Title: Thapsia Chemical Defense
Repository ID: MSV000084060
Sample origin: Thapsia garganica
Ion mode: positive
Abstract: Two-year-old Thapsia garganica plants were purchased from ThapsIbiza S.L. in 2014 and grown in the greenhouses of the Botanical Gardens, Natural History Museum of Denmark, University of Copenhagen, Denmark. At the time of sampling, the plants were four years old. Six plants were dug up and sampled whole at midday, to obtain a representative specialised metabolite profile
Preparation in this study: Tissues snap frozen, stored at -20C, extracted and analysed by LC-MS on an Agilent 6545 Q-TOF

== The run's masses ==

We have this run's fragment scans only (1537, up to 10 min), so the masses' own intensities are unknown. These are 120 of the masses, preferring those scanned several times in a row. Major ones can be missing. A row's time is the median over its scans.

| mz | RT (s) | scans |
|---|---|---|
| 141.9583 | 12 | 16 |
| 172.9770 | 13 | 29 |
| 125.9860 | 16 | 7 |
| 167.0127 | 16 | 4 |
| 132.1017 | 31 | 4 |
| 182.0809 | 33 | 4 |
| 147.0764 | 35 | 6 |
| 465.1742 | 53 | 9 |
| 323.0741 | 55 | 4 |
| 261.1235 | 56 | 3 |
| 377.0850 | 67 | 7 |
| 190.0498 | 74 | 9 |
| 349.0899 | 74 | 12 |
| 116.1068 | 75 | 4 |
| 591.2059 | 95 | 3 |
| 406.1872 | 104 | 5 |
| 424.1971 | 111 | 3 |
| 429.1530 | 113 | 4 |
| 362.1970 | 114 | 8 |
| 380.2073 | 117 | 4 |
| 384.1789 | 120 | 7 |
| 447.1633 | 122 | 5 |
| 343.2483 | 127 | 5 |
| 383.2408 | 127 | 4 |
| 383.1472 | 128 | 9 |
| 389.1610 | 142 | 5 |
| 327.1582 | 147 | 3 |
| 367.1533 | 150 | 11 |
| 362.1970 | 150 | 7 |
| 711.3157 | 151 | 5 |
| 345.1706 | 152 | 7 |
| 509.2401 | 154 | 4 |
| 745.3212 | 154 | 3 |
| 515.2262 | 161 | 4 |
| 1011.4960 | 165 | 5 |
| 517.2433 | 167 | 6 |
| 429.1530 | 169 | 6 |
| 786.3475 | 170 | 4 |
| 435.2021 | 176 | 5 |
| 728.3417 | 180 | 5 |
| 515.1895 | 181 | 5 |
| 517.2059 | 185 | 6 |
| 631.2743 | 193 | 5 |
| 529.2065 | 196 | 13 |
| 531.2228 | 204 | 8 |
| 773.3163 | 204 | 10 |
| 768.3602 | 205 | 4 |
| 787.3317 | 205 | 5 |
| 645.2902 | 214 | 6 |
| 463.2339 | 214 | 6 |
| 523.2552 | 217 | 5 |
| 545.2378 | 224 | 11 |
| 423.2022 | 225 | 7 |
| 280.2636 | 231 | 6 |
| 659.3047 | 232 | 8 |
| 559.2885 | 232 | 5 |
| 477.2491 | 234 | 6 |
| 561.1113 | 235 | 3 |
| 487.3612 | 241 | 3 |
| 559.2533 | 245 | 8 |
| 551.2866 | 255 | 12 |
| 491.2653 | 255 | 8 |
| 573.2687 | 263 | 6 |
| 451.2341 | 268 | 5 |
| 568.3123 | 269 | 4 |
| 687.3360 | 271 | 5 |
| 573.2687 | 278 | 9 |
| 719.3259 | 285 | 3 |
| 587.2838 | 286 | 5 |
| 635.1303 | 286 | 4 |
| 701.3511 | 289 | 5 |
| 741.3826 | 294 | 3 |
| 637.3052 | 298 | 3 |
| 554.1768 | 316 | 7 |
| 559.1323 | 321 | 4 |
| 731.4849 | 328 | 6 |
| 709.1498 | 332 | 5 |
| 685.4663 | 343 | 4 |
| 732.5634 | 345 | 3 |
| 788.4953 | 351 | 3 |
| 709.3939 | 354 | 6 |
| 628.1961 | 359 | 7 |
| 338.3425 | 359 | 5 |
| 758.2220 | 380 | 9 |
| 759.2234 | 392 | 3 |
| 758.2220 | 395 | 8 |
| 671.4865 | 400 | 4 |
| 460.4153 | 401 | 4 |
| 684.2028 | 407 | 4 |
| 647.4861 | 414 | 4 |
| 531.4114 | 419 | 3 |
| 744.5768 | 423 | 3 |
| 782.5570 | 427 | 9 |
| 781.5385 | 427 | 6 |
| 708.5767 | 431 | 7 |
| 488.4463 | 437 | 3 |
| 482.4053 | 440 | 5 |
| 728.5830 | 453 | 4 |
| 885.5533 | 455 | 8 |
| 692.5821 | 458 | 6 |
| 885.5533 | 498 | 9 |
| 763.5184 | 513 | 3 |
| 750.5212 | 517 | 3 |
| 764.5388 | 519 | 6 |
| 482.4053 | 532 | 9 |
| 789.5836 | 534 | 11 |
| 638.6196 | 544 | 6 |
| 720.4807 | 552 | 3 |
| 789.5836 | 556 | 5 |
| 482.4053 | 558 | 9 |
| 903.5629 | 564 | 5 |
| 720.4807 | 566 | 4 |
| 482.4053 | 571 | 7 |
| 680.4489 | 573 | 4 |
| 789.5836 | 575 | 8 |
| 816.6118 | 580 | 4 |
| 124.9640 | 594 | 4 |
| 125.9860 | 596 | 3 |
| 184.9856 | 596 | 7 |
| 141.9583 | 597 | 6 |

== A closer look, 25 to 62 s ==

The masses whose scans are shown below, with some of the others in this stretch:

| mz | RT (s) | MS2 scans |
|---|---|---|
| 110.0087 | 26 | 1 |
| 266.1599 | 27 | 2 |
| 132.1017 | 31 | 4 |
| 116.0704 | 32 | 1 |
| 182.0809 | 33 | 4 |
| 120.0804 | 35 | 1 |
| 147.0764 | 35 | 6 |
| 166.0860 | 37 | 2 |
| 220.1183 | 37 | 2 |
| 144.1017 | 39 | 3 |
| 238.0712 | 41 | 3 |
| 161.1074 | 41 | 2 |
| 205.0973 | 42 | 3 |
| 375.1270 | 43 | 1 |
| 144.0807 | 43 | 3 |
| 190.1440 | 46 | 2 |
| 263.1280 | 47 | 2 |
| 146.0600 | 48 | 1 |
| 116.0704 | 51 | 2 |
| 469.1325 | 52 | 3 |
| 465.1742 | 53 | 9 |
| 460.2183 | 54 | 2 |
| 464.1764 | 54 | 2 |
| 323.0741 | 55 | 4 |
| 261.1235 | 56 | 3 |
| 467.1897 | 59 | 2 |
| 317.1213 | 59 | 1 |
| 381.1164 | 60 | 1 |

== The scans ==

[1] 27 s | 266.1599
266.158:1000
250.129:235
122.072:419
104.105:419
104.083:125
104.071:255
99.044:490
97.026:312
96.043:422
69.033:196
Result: Ion C11H24NO6+, likely [M]+ of C11H24NO6; structure open. Class: Organooxygen compounds. This scan alone may not settle the call.
Annotated peaks: 69.033 C4H5O+ | 96.043 C5H6NO+ | 99.044 C5H7O2+ | 104.071 C4H10NO2+ | 122.072 C8H10O+• | 250.129 C10H20NO6+ (CH4 lost) | 266.158 C11H24NO6+ precursor
Possible structures for C11H24NO6 [M]+ (probability): C[N+](C)(C)CCOC1OC(CO)C(O)C(O)C1O (0.41) | C[N+](C)(C)CCOCC1OC(O)C(O)C(O)C1O (0.04) | other (0.55)

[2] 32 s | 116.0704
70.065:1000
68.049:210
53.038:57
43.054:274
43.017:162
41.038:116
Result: [M+H]+ of Proline (C5H9NO2); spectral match. O=C(O)C1CCCN1 Isomers are not excluded. (Organic acids and derivatives > Carboxylic acids and derivatives).
Annotated peaks: 41.038 C3H5+ (C2H5NO2 lost) | 43.054 C3H7+ (C2H3NO2 lost) | 53.038 C4H5+ (CH5NO2 lost) | 68.049 C4H6N+ (CH4O2 lost) | 70.065 C4H8N+ pyrrolinium (proline/pyrrolidine immonium)

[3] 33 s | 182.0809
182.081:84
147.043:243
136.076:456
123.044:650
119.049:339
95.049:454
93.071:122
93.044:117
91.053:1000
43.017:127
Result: Putatively Tyrosine (C9H11NO3, [M+H]+): NC(Cc1ccc(O)cc1)C(=O)O. Class: Carboxylic acids and derivatives.
Annotated peaks: 91.053 C7H7+ benzyl/tropylium | 95.049 C6H7O+ from *c1ccc(O)cc1 | 119.049 C8H7O+ (CH5NO2 lost) | 123.044 C7H7O2+ (C2H5NO lost) | 136.076 C8H10NO+ tyrosine immonium | 147.043 C9H7O2+ (H2O + NH3 lost) | 182.081 C9H12NO3+ precursor

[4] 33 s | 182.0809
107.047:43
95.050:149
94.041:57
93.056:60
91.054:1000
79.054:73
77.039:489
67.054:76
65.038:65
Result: The ion is C9H12NO3+.
Annotated peaks: 65.038 C5H5+ | 67.054 C5H7+ | 77.039 C6H5+ | 79.054 C6H7+ | 91.054 C7H7+ (C2H5NO3 lost) | 95.050 C6H7O+ (C3H5NO2 lost)

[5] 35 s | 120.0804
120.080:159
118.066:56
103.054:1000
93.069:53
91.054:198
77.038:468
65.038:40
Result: The ion is C8H10N+.
Annotated peaks: 65.038 C5H5+ (C3H5N lost) | 77.038 C6H5+ (C2H5N lost) | 91.054 C7H7+ (CH3N lost) | 93.069 C7H9+ (HCN lost) | 103.054 C8H7+ (NH3 lost) | 120.080 C8H10N+ precursor

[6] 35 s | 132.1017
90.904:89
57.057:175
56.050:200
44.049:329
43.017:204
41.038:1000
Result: Ion C6H14NO2+, likely [M+H]+ of C6H13NO2; structure open. Class: Carboxylic acids and derivatives.
Annotated peaks: 41.038 C3H5+ (C3H9NO2 lost) | 43.017 C2H3O+ (C4H11NO lost) | 44.049 C2H6N+ (C4H8O2 lost) | 56.050 C3H6N+ (C3H8O2 lost)
Possible structures for C6H13NO2 [M+H]+ (probability): Leucine, CC(C)CC(N)C(=O)O (0.39) | Isoleucine, CCC(C)C(N)C(=O)O (0.20) | other (0.41)

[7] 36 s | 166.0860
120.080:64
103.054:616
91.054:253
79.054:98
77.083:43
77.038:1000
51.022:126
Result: The ion is C9H12NO2+.
Annotated peaks: 51.022 C4H3+ | 77.038 C6H5+ (C3H7NO2 lost) | 79.054 C6H7+ (C3H5NO2 lost) | 91.054 C7H7+ (C2H5NO2 lost) | 103.054 C8H7+ (CH5NO2 lost) | 120.080 C8H10N+ (CH2O2 lost)

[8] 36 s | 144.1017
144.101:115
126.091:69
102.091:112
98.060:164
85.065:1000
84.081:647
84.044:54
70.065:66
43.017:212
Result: The ion is C7H14NO2+.
Annotated peaks: 43.017 C2H3O+ | 70.065 C4H8N+ (C3H6O2 lost) | 84.044 C4H6NO+ (C3H8O lost) | 84.081 C5H10N+ (C2H4O2 lost) | 85.065 C5H9O+ (C2H5NO lost) | 98.060 C5H8NO+ (C2H6O lost) | 102.091 C5H12NO+ (C2H2O lost) | 126.091 C7H12NO+ (H2O lost) | 144.101 C7H14NO2+ precursor

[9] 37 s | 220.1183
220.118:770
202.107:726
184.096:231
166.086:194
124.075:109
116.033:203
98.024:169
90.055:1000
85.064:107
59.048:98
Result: Level 2: pantothenic acid | C9H17NO5 | [M+H]+ | CC(C)(CO)C(O)C(=O)NCCC(=O)O No standard was run, so an isomer is possible. Belongs to Organic oxygen compounds > Organooxygen compounds.
Annotated peaks: 59.048 C3H7O+ | 85.064 C5H9O+ | 90.055 C3H8NO2+ | 98.024 C4H4NO2+ | 116.033 C4H6NO3+ from *C(=O)NCCC(=O)O | 124.075 C7H10NO+ | 166.086 C9H12NO2+ (3 H2O lost) | 184.096 C9H14NO3+ (2 H2O lost) | 202.107 C9H16NO4+ (H2O lost) | 220.118 C9H18NO5+ precursor

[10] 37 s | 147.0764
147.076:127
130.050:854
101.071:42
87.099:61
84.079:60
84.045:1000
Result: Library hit: Glutamine; C5H10N2O3; [M+H]+; N=C(O)CCC(N)C(=O)O. Class: Carboxylic acids and derivatives.
Annotated peaks: 84.045 C4H6NO+ (CH5NO2 lost) | 101.071 C4H9N2O+ (CH2O2 lost) | 130.050 C5H8NO3+ (NH3 lost) | 147.076 C5H11N2O3+ precursor

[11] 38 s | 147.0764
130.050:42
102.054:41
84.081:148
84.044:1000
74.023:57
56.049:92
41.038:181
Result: Best structure, with high confidence: Glutamine, NC(=O)CCC(N)C(=O)O (C5H10N2O3, [M+H]+). Class: Carboxylic acids and derivatives.
Annotated peaks: 41.038 C3H5+ | 56.049 C3H6N+ (C2H5NO3 lost) | 74.023 C2H4NO2+ (C3H7NO lost) | 84.044 C4H6NO+ (CH5NO2 lost) | 102.054 C4H8NO2+ (CH3NO lost) | 130.050 C5H8NO3+ (NH3 lost)
Possible structures for C5H10N2O3 [M+H]+ (probability): Glutamine, NC(=O)CCC(N)C(=O)O (0.92) | other (0.08)

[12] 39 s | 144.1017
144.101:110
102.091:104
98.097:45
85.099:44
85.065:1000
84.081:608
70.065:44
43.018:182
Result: The ion is C7H14NO2+.
Annotated peaks: 43.018 C2H3O+ | 70.065 C4H8N+ (C3H6O2 lost) | 84.081 C5H10N+ (C2H4O2 lost) | 85.065 C5H9O+ (C2H5NO lost) | 98.097 C6H12N+ (CH2O2 lost) | 102.091 C5H12NO+ (C2H2O lost) | 144.101 C7H14NO2+ precursor

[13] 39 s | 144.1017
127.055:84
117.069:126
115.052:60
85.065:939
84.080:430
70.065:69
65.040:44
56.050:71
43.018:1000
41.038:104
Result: The ion is C7H14NO2+.
Annotated peaks: 41.038 C3H5+ | 43.018 C2H3O+ | 56.050 C3H6N+ (C4H8O2 lost) | 70.065 C4H8N+ (C3H6O2 lost) | 84.080 C5H10N+ (C2H4O2 lost) | 85.065 C5H9O+ (C2H5NO lost)

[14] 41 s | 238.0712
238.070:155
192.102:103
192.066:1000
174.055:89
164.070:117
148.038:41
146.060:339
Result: Ion C11H12NO5+, likely [M+H]+ of C11H11NO5; structure open.
Annotated peaks: 146.060 C9H8NO+ (C2H4O4 lost) | 148.038 C8H6NO2+ (C3H6O3 lost) | 164.070 C9H10NO2+ (C2H2O3 lost) | 174.055 C10H8NO2+ (CH2O2 + H2O lost) | 192.066 C10H10NO3+ (CH2O2 lost) | 238.070 C11H12NO5+ precursor

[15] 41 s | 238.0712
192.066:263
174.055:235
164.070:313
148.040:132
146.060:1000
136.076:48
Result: Ion C11H12NO5+, likely [M+H]+ of C11H11NO5; structure open.
Annotated peaks: 136.076 C8H10NO+ | 146.060 C9H8NO+ (C2H4O4 lost) | 148.040 C8H6NO2+ (C3H6O3 lost) | 164.070 C9H10NO2+ (C2H2O3 lost) | 174.055 C10H8NO2+ (CH2O2 + H2O lost) | 192.066 C10H10NO3+ (CH2O2 lost)

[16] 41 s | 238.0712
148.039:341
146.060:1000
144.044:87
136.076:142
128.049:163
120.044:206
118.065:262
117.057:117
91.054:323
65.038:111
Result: Ion C11H12NO5+, likely [M+H]+ of C11H11NO5; structure open.
Annotated peaks: 65.038 C5H5+ | 91.054 C7H7+ | 117.057 C8H7N+• | 118.065 C8H8N+ | 120.044 C7H6NO+ | 128.049 C9H6N+ | 136.076 C8H10NO+ | 144.044 C9H6NO+ (C2H6O4 lost) | 146.060 C9H8NO+ (C2H4O4 lost) | 148.039 C8H6NO2+ (C3H6O3 lost)

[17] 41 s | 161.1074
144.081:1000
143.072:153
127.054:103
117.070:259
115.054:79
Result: Likely Tryptamine, NCCc1c[nH]c2ccccc12 (C10H12N2, [M+H]+). Class: Indoles and derivatives.
Annotated peaks: 115.054 C9H7+ (CH6N2 lost) | 117.070 C9H9+ (CH4N2 lost) | 143.072 C10H9N+• | 144.081 C10H10N+ (NH3 lost)
Possible structures for C10H12N2 [M+H]+ (probability): Tryptamine, NCCc1c[nH]c2ccccc12 (0.81) | other (0.19)

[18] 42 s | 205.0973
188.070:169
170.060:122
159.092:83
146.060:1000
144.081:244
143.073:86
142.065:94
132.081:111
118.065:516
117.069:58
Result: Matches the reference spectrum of Tryptophan. Formula C11H12N2O2, ion [M+H]+, structure c1(CC(N)C(=O)O)c[nH]c2ccccc12. Compound class: Indoles and derivatives.
Annotated peaks: 117.069 C9H9+ (C2H4N2O2 lost) | 118.065 C8H8N+ from *c1c[nH]c2ccccc12 | 132.081 C9H10N+ from *Cc1c[nH]c2ccccc12 | 142.065 C10H8N+ (CH5NO2 lost) | 144.081 C10H10N+ (CH3NO2 lost) | 146.060 C9H8NO+ (C2H5NO lost) | 159.092 C10H11N2+ tryptophan immonium | 170.060 C11H8NO+ (H2O + NH3 lost) | 188.070 C11H10NO2+ (NH3 lost)

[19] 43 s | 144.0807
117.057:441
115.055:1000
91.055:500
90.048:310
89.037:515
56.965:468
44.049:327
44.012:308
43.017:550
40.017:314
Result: Comes out with scan 17, and together they fit one molecule, C10H12N2, as [M+H]+ there and [M+H-NH3]+ here. That would make the ion C10H10N+.
Annotated peaks: 40.017 C2H2N+ | 44.049 C2H6N+ | 89.037 C7H5+ (C3H5N lost) | 91.055 C7H7+ (C3H3N lost) | 115.055 C9H7+ (CH3N lost) | 117.057 C8H7N+•

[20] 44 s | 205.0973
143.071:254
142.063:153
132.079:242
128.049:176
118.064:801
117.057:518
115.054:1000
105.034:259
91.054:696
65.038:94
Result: Ion C11H13N2O2+, likely [M+H]+ of C11H12N2O2; structure open.
Annotated peaks: 65.038 C5H5+ | 91.054 C7H7+ | 105.034 C7H5O+ | 115.054 C9H7+ (C2H6N2O2 lost) | 117.057 C8H7N+• | 118.064 C8H8N+ (C3H5NO2 lost) | 128.049 C9H6N+ (C2H7NO2 lost)

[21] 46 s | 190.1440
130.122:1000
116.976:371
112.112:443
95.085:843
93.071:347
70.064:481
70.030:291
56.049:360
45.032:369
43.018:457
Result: Ion C9H20NO3+, likely [M+H]+ of C9H19NO3; structure open. Class: Carboxylic acids and derivatives.
Annotated peaks: 43.018 C2H3O+ | 45.032 C2H5O+ | 56.049 C3H6N+ | 70.064 C4H8N+ | 95.085 C7H11+ | 112.112 C7H14N+ (C2H6O3 lost) | 130.122 C7H16NO+ (C2H4O2 lost)

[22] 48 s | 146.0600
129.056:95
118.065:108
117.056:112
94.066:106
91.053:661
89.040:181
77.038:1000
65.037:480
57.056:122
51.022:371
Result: The ion is C9H8NO+. Class: Quinolines and derivatives.
Annotated peaks: 51.022 C4H3+ (C5H5NO lost) | 65.037 C5H5+ (C4H3NO lost) | 77.038 C6H5+ (C3H3NO lost) | 91.053 C7H7+ (C2HNO lost) | 117.056 C8H7N+• | 118.065 C8H8N+ (CO lost)

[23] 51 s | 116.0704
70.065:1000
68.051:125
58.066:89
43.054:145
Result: Best structure, with high confidence: Proline, O=C(O)C1CCCN1 (C5H9NO2, [M+H]+). Class: Carboxylic acids and derivatives.
Annotated peaks: 43.054 C3H7+ (C2H3NO2 lost) | 58.066 C3H8N+ (C2H2O2 lost) | 70.065 C4H8N+ pyrrolinium (proline/pyrrolidine immonium)
Possible structures for C5H9NO2 [M+H]+ (probability): Proline, O=C(O)C1CCCN1 (0.92) | other (0.08)

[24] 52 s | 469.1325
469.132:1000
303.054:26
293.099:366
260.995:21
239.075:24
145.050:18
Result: Ion C19H26NaO12+, likely [M+Na]+ of C19H26O12; structure open. Class: Organooxygen compounds. This ion alone may not settle the call.
Annotated peaks: 145.050 C6H9O4+ | 239.075 C8H15O8+ | 293.099 C13H18NaO6+ | 303.054 C8H15O12+ | 469.132 C19H26NaO12+ precursor

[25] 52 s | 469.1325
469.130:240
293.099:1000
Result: Ion C19H26NaO12+, likely [M+Na]+ of C19H26O12; structure open. Class: Organooxygen compounds. This ion alone may not settle the call.
Annotated peaks: 293.099 C13H18NaO6+ | 469.130 C19H26NaO12+ precursor

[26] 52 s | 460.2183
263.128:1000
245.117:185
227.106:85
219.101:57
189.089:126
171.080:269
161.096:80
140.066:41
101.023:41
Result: Ion C21H34NO10+, likely [M+NH4]+ of C21H30O10; structure open.
Annotated peaks: 101.023 C4H5O3+ | 161.096 C11H13O+ | 171.080 C12H11O+ | 219.101 C13H15O3+ | 227.106 C15H15O2+ | 245.117 C15H17O3+ | 263.128 C15H19O4+

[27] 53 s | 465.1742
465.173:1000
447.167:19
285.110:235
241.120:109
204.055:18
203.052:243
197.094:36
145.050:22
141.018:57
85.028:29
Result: Appears at about the same time as scan 26, and the two masses fit one molecule, C21H30O10, as [M+NH4]+ there and [M+Na]+ here. So this ion is probably C21H30NaO10+.
Annotated peaks: 85.028 C4H5O2+ | 141.018 C6H5O4+ | 145.050 C6H9O4+ | 197.094 C12H14NaO+ | 203.052 C6H12NaO6+ | 241.120 C14H18NaO2+ | 285.110 C15H18NaO4+ | 465.173 C21H30NaO10+ precursor

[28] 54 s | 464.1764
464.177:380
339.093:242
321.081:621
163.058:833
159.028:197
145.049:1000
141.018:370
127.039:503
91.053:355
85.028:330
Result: Elutes with scan 24, and together they fit one molecule, C19H26O12, as [M+Na]+ there and [M+NH4]+ here. That would make the ion C19H30NO12+.
Annotated peaks: 85.028 C4H5O2+ | 127.039 C6H7O3+ | 141.018 C6H5O4+ | 145.049 C6H9O4+ | 159.028 C6H7O5+ | 321.081 C12H17O10+ | 339.093 C12H19O11+ | 464.177 C19H30NO12+ precursor

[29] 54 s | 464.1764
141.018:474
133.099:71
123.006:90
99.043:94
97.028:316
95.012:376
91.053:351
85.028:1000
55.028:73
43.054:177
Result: Appears at about the same time as scan 24, and the two masses fit one molecule, C19H26O12, as [M+Na]+ there and [M+NH4]+ here. So this ion is probably C19H30NO12+.
Annotated peaks: 43.054 C3H7+ | 85.028 C4H5O2+ | 91.053 C7H7+ | 95.012 C5H3O2+ | 97.028 C5H5O2+ | 99.043 C5H7O2+ | 141.018 C6H5O4+

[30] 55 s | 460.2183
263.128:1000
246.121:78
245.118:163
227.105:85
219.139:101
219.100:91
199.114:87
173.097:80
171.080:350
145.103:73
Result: Ion C21H34NO10+, likely [M+NH4]+ of C21H30O10; structure open.
Annotated peaks: 171.080 C12H11O+ | 219.100 C13H15O3+ | 219.139 C14H19O2+ | 227.105 C15H15O2+ | 245.118 C15H17O3+ | 263.128 C15H19O4+

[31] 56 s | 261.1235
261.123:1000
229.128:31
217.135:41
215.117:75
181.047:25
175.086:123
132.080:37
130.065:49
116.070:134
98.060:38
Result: Ion C14H17N2O3+, likely [M+H]+ of C14H16N2O3; structure open.
Annotated peaks: 98.060 C5H8NO+ | 116.070 C5H10NO2+ | 130.065 C9H8N+ | 132.080 C9H10N+ | 175.086 C10H11N2O+ (C4H6O2 lost) | 215.117 C13H15N2O+ (CH2O2 lost) | 261.123 C14H17N2O3+ precursor

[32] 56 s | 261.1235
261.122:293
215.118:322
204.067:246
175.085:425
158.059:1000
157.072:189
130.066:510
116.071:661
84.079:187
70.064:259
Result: Ion C14H17N2O3+, likely [M+H]+ of C14H16N2O3; structure open. Class: Carboxylic acids and derivatives.
Annotated peaks: 116.071 C5H10NO2+ | 130.066 C9H8N+ | 158.059 C10H8NO+ | 215.118 C13H15N2O+ (CH2O2 lost) | 261.122 C14H17N2O3+ precursor
Possible structures for C14H16N2O3 [M+H]+ (probability): CC1(C)NC(C(=O)O)CC12C(O)=Nc1ccccc12 (in silico) (0.13) | CCC1NC(C(=O)O)CC12C(=O)Nc1ccccc12 (in silico) (0.05) | other (0.82)

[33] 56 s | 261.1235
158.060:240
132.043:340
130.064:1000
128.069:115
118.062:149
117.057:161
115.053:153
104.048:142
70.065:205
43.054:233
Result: Ion C14H17N2O3+, likely [M+H]+ of C14H16N2O3; structure open.
Annotated peaks: 43.054 C3H7+ | 70.065 C4H8N+ | 117.057 C8H7N+• | 130.064 C9H8N+ | 132.043 C8H6NO+ | 158.060 C10H8NO+

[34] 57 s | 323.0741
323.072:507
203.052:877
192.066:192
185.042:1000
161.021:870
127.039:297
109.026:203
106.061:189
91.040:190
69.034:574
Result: Ion C13H16NaO8+, likely [M+Na]+ of C13H16O8; structure open. Class: Organooxygen compounds.
Annotated peaks: 69.034 C4H5O+ | 109.026 C4H6NaO2+ | 127.039 C6H7O3+ | 161.021 C7H6NaO3+ | 185.042 C6H10NaO5+ | 203.052 C6H12NaO6+ | 323.072 C13H16NaO8+ precursor
Possible structures for C13H16O8 [M+Na]+ (probability): Benzoic acid + 1O, O-Hex, O=C(O)c1ccccc1OC1OC(CO)C(O)C(O)C1O (0.12) | glucosyl salicylate, O=C(OC1OC(CO)C(O)C(O)C1O)c1ccccc1O (0.06) | other (0.82)

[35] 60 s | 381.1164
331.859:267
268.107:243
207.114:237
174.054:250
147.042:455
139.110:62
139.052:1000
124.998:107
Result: Formula candidates: C12H22N4O8P+ 0.12. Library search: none.

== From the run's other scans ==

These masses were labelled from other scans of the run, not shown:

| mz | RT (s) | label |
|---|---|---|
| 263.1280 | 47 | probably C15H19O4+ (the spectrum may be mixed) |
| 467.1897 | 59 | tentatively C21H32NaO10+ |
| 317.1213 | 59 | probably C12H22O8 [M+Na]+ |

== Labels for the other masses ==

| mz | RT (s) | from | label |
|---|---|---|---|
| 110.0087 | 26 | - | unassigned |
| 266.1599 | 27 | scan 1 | probably C11H24NO6 [M]+ |
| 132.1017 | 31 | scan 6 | probably C6H13NO2 [M+H]+ |
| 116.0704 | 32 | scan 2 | putatively Proline, C5H9NO2 [M+H]+ |
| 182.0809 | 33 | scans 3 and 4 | putatively Tyrosine, C9H11NO3 [M+H]+ |
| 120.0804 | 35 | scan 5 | C8H10N+ |
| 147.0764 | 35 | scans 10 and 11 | putatively Glutamine, C5H10N2O3 [M+H]+ |
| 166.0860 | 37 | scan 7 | C9H12NO2+ |
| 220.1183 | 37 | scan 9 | putatively pantothenic acid, C9H17NO5 [M+H]+ |
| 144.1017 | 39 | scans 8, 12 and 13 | C7H14NO2+ |
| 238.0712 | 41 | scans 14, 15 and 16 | probably C11H11NO5 [M+H]+ |
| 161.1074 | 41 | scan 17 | likely Tryptamine, C10H12N2 [M+H]+ |
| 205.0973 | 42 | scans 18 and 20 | putatively Tryptophan, C11H12N2O2 [M+H]+ |
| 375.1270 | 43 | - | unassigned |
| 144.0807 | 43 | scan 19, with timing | probably [M+H-NH3]+ of the molecule that gives 161.1074 (likely Tryptamine) |
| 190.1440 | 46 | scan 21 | probably C9H19NO3 [M+H]+ |
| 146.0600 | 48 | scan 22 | C9H8NO+ |
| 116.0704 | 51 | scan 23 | Proline, C5H9NO2 [M+H]+ |
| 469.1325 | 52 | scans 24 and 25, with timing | probably [M+Na]+ of the molecule that gives 464.1764 (C19H26O12) |
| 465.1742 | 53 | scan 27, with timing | probably [M+Na]+ of the molecule that gives 460.2183 (C21H30O10) |
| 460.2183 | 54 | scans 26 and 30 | probably C21H30O10 [M+NH4]+ |
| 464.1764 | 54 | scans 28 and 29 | probably C19H26O12 [M+NH4]+ |
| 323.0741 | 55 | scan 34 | probably C13H16O8 [M+Na]+ |
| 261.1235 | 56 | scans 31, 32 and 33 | probably C14H16N2O3 [M+H]+ |
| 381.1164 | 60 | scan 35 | unassigned |

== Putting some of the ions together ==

- At 41 s, 2 masses probably come from one molecule, likely Tryptamine (C10H12N2): 161.1074 [M+H]+ and 144.0807 [M+H-NH3]+.
- At 54 s, 2 masses probably come from one molecule, C21H30O10: 460.2183 [M+NH4]+ and 465.1742 [M+Na]+.
- At 54 s, 2 masses probably come from one molecule, C19H26O12: 464.1764 [M+NH4]+ and 469.1325 [M+Na]+.